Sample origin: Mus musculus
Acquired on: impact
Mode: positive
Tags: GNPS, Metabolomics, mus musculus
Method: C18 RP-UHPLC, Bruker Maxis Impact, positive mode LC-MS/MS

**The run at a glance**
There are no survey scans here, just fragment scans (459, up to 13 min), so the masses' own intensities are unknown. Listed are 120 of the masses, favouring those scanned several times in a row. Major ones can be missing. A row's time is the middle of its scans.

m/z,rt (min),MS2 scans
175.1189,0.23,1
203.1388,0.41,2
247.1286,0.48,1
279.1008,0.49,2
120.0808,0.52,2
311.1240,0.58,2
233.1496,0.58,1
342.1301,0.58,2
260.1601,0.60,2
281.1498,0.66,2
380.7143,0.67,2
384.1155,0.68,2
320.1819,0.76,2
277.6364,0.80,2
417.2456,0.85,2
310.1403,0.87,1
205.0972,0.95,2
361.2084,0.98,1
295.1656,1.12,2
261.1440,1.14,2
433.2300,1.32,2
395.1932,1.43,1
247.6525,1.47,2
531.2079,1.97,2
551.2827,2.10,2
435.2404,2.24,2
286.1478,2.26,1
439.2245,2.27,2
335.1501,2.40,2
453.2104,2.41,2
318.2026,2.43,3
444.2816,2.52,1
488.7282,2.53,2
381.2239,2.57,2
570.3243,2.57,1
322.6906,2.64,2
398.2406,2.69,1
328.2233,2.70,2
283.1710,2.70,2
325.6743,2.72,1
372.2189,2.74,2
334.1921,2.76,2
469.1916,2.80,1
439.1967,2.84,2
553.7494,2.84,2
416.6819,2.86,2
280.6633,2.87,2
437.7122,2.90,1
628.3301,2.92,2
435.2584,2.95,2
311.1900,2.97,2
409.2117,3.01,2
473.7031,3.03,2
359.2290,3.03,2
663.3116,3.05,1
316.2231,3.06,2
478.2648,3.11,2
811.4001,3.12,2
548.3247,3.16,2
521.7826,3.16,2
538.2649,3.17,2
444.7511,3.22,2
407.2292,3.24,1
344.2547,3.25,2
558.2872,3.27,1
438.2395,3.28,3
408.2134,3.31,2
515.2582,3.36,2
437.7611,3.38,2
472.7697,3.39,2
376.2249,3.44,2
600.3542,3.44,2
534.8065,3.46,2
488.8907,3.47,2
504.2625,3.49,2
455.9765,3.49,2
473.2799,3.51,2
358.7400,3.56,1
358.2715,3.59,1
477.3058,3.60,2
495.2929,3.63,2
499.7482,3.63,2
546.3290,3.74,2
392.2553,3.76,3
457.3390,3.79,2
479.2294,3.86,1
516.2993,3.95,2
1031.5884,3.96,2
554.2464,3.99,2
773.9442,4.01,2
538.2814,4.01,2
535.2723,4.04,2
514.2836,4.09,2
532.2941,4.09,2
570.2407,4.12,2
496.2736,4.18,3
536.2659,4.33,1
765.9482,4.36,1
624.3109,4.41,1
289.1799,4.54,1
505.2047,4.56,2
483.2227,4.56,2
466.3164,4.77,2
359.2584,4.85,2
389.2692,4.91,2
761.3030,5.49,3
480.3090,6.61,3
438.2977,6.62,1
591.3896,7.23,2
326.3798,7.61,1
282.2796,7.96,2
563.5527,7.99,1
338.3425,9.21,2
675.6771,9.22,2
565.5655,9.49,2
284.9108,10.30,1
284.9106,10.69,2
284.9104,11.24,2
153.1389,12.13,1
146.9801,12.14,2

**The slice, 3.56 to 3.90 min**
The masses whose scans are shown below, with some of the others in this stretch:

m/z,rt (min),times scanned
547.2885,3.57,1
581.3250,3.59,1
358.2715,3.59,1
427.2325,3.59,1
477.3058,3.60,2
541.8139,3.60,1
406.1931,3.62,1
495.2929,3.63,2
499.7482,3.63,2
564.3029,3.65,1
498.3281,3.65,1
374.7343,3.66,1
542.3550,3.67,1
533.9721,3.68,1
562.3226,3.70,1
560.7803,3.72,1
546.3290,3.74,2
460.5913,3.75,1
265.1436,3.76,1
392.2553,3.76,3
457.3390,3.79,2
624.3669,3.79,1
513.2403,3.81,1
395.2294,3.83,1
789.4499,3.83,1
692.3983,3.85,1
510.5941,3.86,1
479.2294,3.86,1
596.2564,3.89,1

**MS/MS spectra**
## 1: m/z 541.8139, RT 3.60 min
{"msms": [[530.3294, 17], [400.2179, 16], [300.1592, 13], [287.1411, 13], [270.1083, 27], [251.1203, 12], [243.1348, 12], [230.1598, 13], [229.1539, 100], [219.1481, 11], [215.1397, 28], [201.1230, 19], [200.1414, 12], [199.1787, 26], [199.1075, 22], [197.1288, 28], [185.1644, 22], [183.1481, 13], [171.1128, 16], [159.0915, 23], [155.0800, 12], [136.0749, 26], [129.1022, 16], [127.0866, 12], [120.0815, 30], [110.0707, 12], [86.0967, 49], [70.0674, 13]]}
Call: Fragments with one fitting formula: 171.1128 C8H15N2O2+, 159.0915 C10H11N2+, 127.0866 C6H11N2O+, 110.0707 C5H8N3+, 86.0967 C5H12N+. Often a marker: 159.0915 (tryptophan immonium), 86.0967 (leucine or isoleucine immonium); isomers are possible.

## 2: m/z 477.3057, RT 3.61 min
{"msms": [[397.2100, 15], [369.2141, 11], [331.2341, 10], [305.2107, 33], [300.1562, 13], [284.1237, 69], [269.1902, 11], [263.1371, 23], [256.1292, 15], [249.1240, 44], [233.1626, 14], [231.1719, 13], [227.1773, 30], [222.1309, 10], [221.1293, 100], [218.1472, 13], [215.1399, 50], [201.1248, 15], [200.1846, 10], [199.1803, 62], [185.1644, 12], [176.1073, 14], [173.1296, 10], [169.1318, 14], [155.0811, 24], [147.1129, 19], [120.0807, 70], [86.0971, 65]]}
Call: Fragments with one fitting formula: 147.1129 C6H15N2O2+.

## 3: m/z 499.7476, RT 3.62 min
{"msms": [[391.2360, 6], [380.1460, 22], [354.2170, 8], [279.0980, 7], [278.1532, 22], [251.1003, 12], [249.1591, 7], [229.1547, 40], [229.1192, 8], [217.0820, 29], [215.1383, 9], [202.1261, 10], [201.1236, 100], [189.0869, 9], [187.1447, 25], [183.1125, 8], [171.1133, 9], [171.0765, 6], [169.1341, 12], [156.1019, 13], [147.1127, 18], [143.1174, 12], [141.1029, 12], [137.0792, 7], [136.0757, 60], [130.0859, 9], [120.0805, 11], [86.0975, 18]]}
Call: Fragments with one fitting formula: 171.0765 C7H11N2O3+, 169.1341 C9H17N2O+, 156.1019 C8H14NO2+, 147.1127 C6H15N2O2+, 136.0757 C8H10NO+. Often a marker: 136.0757 (tyrosine immonium); isomers are possible.

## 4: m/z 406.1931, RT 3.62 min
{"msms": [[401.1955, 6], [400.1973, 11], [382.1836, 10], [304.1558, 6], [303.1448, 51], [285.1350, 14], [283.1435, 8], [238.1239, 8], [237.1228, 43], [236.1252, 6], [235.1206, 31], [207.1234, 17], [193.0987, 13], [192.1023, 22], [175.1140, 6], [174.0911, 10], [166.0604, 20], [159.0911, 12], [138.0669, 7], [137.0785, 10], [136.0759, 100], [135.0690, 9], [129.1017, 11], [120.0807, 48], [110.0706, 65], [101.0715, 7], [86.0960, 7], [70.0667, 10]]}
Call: Fragments with one fitting formula: 159.0911 C10H11N2+, 136.0759 C8H10NO+, 110.0706 C5H8N3+, 101.0715 C4H9N2O+, 86.0960 C5H12N+. Often a marker: 136.0759 (tyrosine immonium), 110.0706 (histidine immonium); isomers are possible.

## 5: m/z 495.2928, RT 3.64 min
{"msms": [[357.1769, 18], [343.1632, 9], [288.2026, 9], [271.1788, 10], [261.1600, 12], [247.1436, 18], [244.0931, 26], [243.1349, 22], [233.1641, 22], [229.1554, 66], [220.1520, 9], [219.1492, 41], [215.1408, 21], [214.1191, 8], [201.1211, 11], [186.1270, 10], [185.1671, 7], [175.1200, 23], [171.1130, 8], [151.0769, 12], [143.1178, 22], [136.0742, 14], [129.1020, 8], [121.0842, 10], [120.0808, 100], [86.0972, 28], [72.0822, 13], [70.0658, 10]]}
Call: Fragments with one fitting formula: 171.1130 C8H15N2O2+, 143.1178 C7H15N2O+.

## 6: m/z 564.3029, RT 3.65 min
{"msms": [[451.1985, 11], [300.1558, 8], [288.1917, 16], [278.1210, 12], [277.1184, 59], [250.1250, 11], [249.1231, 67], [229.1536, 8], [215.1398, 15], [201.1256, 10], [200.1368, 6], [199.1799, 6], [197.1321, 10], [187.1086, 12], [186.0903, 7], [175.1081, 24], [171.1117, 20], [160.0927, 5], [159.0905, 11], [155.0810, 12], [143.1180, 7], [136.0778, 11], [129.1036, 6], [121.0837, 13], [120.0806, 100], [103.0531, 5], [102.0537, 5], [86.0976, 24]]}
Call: Likely formula C27H41N5O8 ([M+H]+, ion C27H42N5O8+).
Candidates for C27H41N5O8 [M+H]+, with the chance of each: CC(C)CC(NC(=O)C(CCC(=O)O)NC(=O)C(N)Cc1ccccc1)C(=O)NCC(=O)NC(C(=O)O)C(C)C (in silico), p=0.12; none of these, p=0.88
Peak formulas, by exact mass: 143.1180 = C7H15N2O+; 155.0810 = C7H11N2O2+; 159.0905 = C10H11N2+; 171.1117 = C8H15N2O2+; 175.1081 = C7H15N2O3+; 186.0903 = C12H12NO+; 197.1321 = C15H17+; 199.1799 = C11H23N2O+; 201.1256 = C12H15N3+•; 229.1536 = C11H21N2O3+; 249.1231 = C13H17N2O3+; 277.1184 = C14H17N2O4+; 288.1917 = C13H26N3O4+; 300.1558 = C13H22N3O5+

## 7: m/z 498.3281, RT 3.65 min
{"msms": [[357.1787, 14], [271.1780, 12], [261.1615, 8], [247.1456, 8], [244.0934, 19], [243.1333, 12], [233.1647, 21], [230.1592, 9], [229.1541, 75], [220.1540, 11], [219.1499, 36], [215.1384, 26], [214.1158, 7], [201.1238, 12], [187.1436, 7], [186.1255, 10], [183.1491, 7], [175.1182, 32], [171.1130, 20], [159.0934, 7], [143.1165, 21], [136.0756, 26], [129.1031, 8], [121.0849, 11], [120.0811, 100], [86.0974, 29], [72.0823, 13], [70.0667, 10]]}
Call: Likely formula C24H43N5O6 ([M+H]+, ion C24H44N5O6+). This scan alone may not settle the call.
Peak formulas, by exact mass: 136.0756 = C8H10NO+; 171.1130 = C8H15N2O2+; 175.1182 = C6H15N4O2+; 183.1491 = C10H19N2O+; 187.1436 = C9H19N2O2+; 201.1238 = C9H17N2O3+; 215.1384 = C10H19N2O3+; 219.1499 = C13H19N2O+; 229.1541 = C11H21N2O3+; 233.1647 = C14H21N2O+; 243.1333 = C11H19N2O4+; 244.0934 = C9H14N3O5+

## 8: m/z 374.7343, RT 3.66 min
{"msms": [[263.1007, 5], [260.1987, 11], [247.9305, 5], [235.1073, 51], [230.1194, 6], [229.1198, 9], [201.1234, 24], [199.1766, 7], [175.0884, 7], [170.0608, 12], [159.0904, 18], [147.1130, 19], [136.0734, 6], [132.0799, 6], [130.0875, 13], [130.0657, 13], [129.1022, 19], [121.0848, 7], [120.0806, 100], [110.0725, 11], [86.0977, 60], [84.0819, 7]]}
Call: Fragments with one fitting formula: 147.1130 C6H15N2O2+, 132.0799 C9H10N+, 130.0657 C9H8N+.

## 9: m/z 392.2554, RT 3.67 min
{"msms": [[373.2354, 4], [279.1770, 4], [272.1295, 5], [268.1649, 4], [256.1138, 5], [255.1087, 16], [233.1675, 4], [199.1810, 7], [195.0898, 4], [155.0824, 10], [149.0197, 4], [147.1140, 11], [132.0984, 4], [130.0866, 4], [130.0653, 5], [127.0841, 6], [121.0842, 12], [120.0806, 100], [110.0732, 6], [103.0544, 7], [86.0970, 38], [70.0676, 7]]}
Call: [M+H]+ of C21H33N3O4; a weak lead is Phe-Leu-Ile, CCC(C)C(NC(=O)C(CC(C)C)NC(=O)C(N)Cc1ccccc1)C(=O)O or something close to it.
Peak formulas, by exact mass: 86.0970 = C5H12N+; 103.0544 = C8H7+; 130.0653 = C9H8N+; 130.0866 = C6H12NO2+; 199.1810 = C11H23N2O+ (C10H11NO3 lost); 268.1649 = C13H22N3O3+ (C8H12O lost)

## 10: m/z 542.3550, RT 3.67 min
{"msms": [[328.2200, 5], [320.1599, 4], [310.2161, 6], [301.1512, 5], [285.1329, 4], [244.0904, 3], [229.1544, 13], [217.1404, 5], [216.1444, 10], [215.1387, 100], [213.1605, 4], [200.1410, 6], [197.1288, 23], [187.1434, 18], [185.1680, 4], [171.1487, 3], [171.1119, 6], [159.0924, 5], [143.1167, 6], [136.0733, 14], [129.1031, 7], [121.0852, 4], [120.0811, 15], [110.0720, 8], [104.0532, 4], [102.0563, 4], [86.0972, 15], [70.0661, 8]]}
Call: Likely formula C26H47N5O7 ([M+H]+, ion C26H48N5O7+).
Peak formulas, by exact mass: 86.0972 = C5H12N+; 110.0720 = C5H8N3+; 159.0924 = C10H11N2+; 171.1119 = C8H15N2O2+; 187.1434 = C9H19N2O2+; 197.1288 = C10H17N2O2+; 215.1387 = C10H19N2O3+; 229.1544 = C11H21N2O3+; 301.1512 = C12H21N4O5+; 328.2200 = C11H30N5O6+

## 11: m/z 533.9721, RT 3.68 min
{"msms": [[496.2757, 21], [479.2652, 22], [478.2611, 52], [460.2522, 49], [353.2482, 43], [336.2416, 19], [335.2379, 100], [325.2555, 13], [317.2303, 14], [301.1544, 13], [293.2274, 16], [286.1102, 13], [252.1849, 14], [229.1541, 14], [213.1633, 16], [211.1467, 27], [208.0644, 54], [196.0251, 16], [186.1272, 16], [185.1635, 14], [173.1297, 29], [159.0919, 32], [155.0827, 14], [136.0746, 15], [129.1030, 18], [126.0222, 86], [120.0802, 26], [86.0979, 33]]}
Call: Fragments with one fitting formula: 159.0919 C10H11N2+. Often a marker: 159.0919 (tryptophan immonium); isomers are possible.

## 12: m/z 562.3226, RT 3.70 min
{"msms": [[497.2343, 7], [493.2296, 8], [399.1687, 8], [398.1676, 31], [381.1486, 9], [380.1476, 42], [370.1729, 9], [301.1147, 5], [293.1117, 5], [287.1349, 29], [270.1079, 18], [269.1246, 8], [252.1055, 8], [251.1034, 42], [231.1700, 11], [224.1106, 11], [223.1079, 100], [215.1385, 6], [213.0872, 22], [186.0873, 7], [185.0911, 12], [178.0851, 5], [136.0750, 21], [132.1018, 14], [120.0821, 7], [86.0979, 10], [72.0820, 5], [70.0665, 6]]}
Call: Likely formula C28H43N5O7 ([M+H]+, ion C28H44N5O7+). This scan alone may not settle the call.
Peak formulas, by exact mass: 132.1018 = C6H14NO2+; 136.0750 = C8H10NO+; 178.0851 = C10H12NO2+; 185.0911 = C8H13N2O3+; 186.0873 = C7H12N3O3+; 213.0872 = C9H13N2O4+; 215.1385 = C10H19N2O3+; 223.1079 = C11H15N2O3+; 231.1700 = C11H23N2O3+; 251.1034 = C12H15N2O4+; 269.1246 = C11H17N4O4+; 270.1079 = C11H16N3O5+; 287.1349 = C11H19N4O5+; 301.1147 = C11H17N4O6+; 398.1676 = C16H24N5O7+ (C12H20 lost)

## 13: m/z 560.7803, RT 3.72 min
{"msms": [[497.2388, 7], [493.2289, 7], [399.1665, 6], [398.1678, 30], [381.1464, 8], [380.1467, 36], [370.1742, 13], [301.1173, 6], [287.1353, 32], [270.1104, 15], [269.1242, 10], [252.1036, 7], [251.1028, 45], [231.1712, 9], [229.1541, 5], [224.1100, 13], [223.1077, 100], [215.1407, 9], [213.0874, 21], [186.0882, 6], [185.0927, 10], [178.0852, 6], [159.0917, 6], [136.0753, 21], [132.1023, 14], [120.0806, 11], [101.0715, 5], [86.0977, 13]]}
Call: Fragments with one fitting formula: 159.0917 C10H11N2+, 132.1023 C6H14NO2+, 101.0715 C4H9N2O+.

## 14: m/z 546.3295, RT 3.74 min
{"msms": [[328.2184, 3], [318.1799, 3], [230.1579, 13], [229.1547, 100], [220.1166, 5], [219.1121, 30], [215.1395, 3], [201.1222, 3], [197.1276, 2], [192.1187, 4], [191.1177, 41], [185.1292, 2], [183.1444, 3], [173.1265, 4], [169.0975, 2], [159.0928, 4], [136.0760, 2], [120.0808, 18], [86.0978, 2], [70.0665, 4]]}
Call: Tentative composition C28H44N5O6+.
Peak formulas, by exact mass: 191.1177 = C11H15N2O+; 219.1121 = C12H15N2O2+; 229.1547 = C11H21N2O3+

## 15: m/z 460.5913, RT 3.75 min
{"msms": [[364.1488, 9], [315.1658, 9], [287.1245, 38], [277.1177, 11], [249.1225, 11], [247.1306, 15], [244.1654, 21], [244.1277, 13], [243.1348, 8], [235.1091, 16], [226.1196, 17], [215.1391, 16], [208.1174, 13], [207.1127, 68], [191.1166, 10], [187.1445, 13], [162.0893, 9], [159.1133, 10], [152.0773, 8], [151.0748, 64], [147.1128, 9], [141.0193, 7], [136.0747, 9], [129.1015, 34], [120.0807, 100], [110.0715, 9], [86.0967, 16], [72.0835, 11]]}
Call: Fragments with one fitting formula: 147.1128 C6H15N2O2+, 86.0967 C5H12N+. Often a marker: 86.0967 (leucine or isoleucine immonium); isomers are possible.

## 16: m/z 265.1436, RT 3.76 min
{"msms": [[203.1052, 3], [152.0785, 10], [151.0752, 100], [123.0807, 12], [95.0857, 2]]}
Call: [M+H]+ of Gamma-CEHC (C15H20O4); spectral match. Cc1c(O)cc2c(c1C)OC(C)(CCC(=O)O)CC2.
Peak formulas, by exact mass: 95.0857 = C7H11+ (C8H10O4 lost); 123.0807 = C8H11O+ (C7H10O3 lost); 151.0752 = C9H11O2+ (C6H10O2 lost)

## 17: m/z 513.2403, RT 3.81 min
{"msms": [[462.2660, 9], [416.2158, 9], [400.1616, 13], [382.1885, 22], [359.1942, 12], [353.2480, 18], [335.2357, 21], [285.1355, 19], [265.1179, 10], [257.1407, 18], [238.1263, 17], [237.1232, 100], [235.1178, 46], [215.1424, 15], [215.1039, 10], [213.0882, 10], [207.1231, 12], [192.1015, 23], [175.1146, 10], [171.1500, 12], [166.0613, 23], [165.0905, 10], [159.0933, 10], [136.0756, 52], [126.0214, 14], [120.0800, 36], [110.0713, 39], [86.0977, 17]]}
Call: Fragments with one fitting formula: 136.0756 C8H10NO+, 110.0713 C5H8N3+. Often a marker: 136.0756 (tyrosine immonium), 110.0713 (histidine immonium); isomers are possible.

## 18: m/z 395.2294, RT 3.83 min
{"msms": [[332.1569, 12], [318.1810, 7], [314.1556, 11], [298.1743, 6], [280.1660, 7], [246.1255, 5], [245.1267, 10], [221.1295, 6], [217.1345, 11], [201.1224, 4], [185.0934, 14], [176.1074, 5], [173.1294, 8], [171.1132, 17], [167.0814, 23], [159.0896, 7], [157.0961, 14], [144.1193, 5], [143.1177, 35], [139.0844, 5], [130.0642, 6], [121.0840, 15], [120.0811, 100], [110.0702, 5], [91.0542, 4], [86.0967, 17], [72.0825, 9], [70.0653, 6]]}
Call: Fragments with one fitting formula: 167.0814 C8H11N2O2+, 143.1177 C7H15N2O+, 130.0642 C9H8N+, 86.0967 C5H12N+, 70.0653 C4H8N+. Often a marker: 86.0967 (leucine or isoleucine immonium); isomers are possible.

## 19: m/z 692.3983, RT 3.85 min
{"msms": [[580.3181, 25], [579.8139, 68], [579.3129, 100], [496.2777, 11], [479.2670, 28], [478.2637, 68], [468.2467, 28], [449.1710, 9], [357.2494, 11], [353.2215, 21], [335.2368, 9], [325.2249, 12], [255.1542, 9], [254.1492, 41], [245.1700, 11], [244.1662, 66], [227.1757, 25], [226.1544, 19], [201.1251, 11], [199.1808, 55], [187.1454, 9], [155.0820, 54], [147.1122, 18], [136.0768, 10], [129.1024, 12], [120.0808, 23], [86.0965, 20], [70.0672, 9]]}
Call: Tentative composition C33H54N7O9+. The call may need more than this one scan.
Peak formulas, by exact mass: 86.0965 = C5H12N+; 147.1122 = C6H15N2O2+; 155.0820 = C7H11N2O2+; 199.1808 = C11H23N2O+; 201.1251 = C12H15N3+•; 226.1544 = C11H20N3O2+; 227.1757 = C12H23N2O2+; 244.1662 = C11H22N3O3+; 254.1492 = C12H20N3O3+; 335.2368 = C24H31O+; 353.2215 = C22H29N2O2+; 357.2494 = C17H33N4O4+; 579.3129 = C27H43N6O8+ (C6H11NO lost)

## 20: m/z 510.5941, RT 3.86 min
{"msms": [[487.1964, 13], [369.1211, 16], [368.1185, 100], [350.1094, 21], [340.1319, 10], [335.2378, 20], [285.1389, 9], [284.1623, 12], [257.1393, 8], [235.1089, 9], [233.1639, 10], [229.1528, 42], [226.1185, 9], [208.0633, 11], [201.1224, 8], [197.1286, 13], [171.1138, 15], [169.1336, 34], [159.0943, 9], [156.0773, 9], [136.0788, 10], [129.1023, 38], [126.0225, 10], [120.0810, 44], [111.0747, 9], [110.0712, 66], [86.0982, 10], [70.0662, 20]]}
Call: Fragments with one fitting formula: 169.1336 C9H17N2O+, 110.0712 C5H8N3+. Often a marker: 110.0712 (histidine immonium); isomers are possible.

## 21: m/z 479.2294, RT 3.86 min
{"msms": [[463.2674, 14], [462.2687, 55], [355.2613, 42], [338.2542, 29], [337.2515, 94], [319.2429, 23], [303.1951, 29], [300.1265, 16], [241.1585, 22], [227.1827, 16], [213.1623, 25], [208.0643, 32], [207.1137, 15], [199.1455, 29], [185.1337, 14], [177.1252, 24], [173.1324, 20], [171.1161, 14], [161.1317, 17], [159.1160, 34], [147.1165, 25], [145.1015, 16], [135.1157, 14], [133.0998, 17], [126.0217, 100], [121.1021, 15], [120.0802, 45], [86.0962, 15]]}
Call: Mass differences fit C6H8O6 to 303.1951. Fragments with one fitting formula: 173.1324 C13H17+, 171.1161 C13H15+, 161.1317 C12H17+, 159.1160 C12H15+, 147.1165 C11H15+, 145.1015 C11H13+, 86.0962 C5H12N+. Often a marker: 86.0962 (leucine or isoleucine immonium); isomers are possible.

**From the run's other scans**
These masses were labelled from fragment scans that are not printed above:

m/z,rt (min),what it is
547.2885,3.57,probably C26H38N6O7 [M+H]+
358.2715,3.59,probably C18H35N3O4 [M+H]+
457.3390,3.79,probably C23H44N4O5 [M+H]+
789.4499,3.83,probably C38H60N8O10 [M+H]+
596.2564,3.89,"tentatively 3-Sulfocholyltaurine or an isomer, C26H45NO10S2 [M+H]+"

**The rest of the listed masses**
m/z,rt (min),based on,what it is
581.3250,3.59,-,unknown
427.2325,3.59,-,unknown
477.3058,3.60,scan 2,unknown
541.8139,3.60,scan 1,unknown
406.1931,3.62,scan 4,unknown
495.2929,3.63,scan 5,unknown
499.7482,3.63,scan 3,unknown
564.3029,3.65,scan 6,probably C27H41N5O8 [M+H]+
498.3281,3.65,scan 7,probably C24H43N5O6 [M+H]+
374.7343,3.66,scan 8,unknown
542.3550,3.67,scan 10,probably C26H47N5O7 [M+H]+
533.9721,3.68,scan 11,unknown
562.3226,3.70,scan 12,probably C28H43N5O7 [M+H]+
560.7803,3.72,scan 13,unknown
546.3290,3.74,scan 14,tentatively C28H44N5O6+
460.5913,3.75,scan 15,unknown
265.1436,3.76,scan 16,"putatively Gamma-CEHC, C15H20O4 [M+H]+"
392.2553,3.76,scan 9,"tentatively Phe-Leu-Ile or an isomer, C21H33N3O4 [M+H]+"
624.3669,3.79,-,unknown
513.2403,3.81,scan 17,unknown
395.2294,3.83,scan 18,unknown
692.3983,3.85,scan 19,tentatively C33H54N7O9+
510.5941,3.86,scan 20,unknown
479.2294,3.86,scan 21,unknown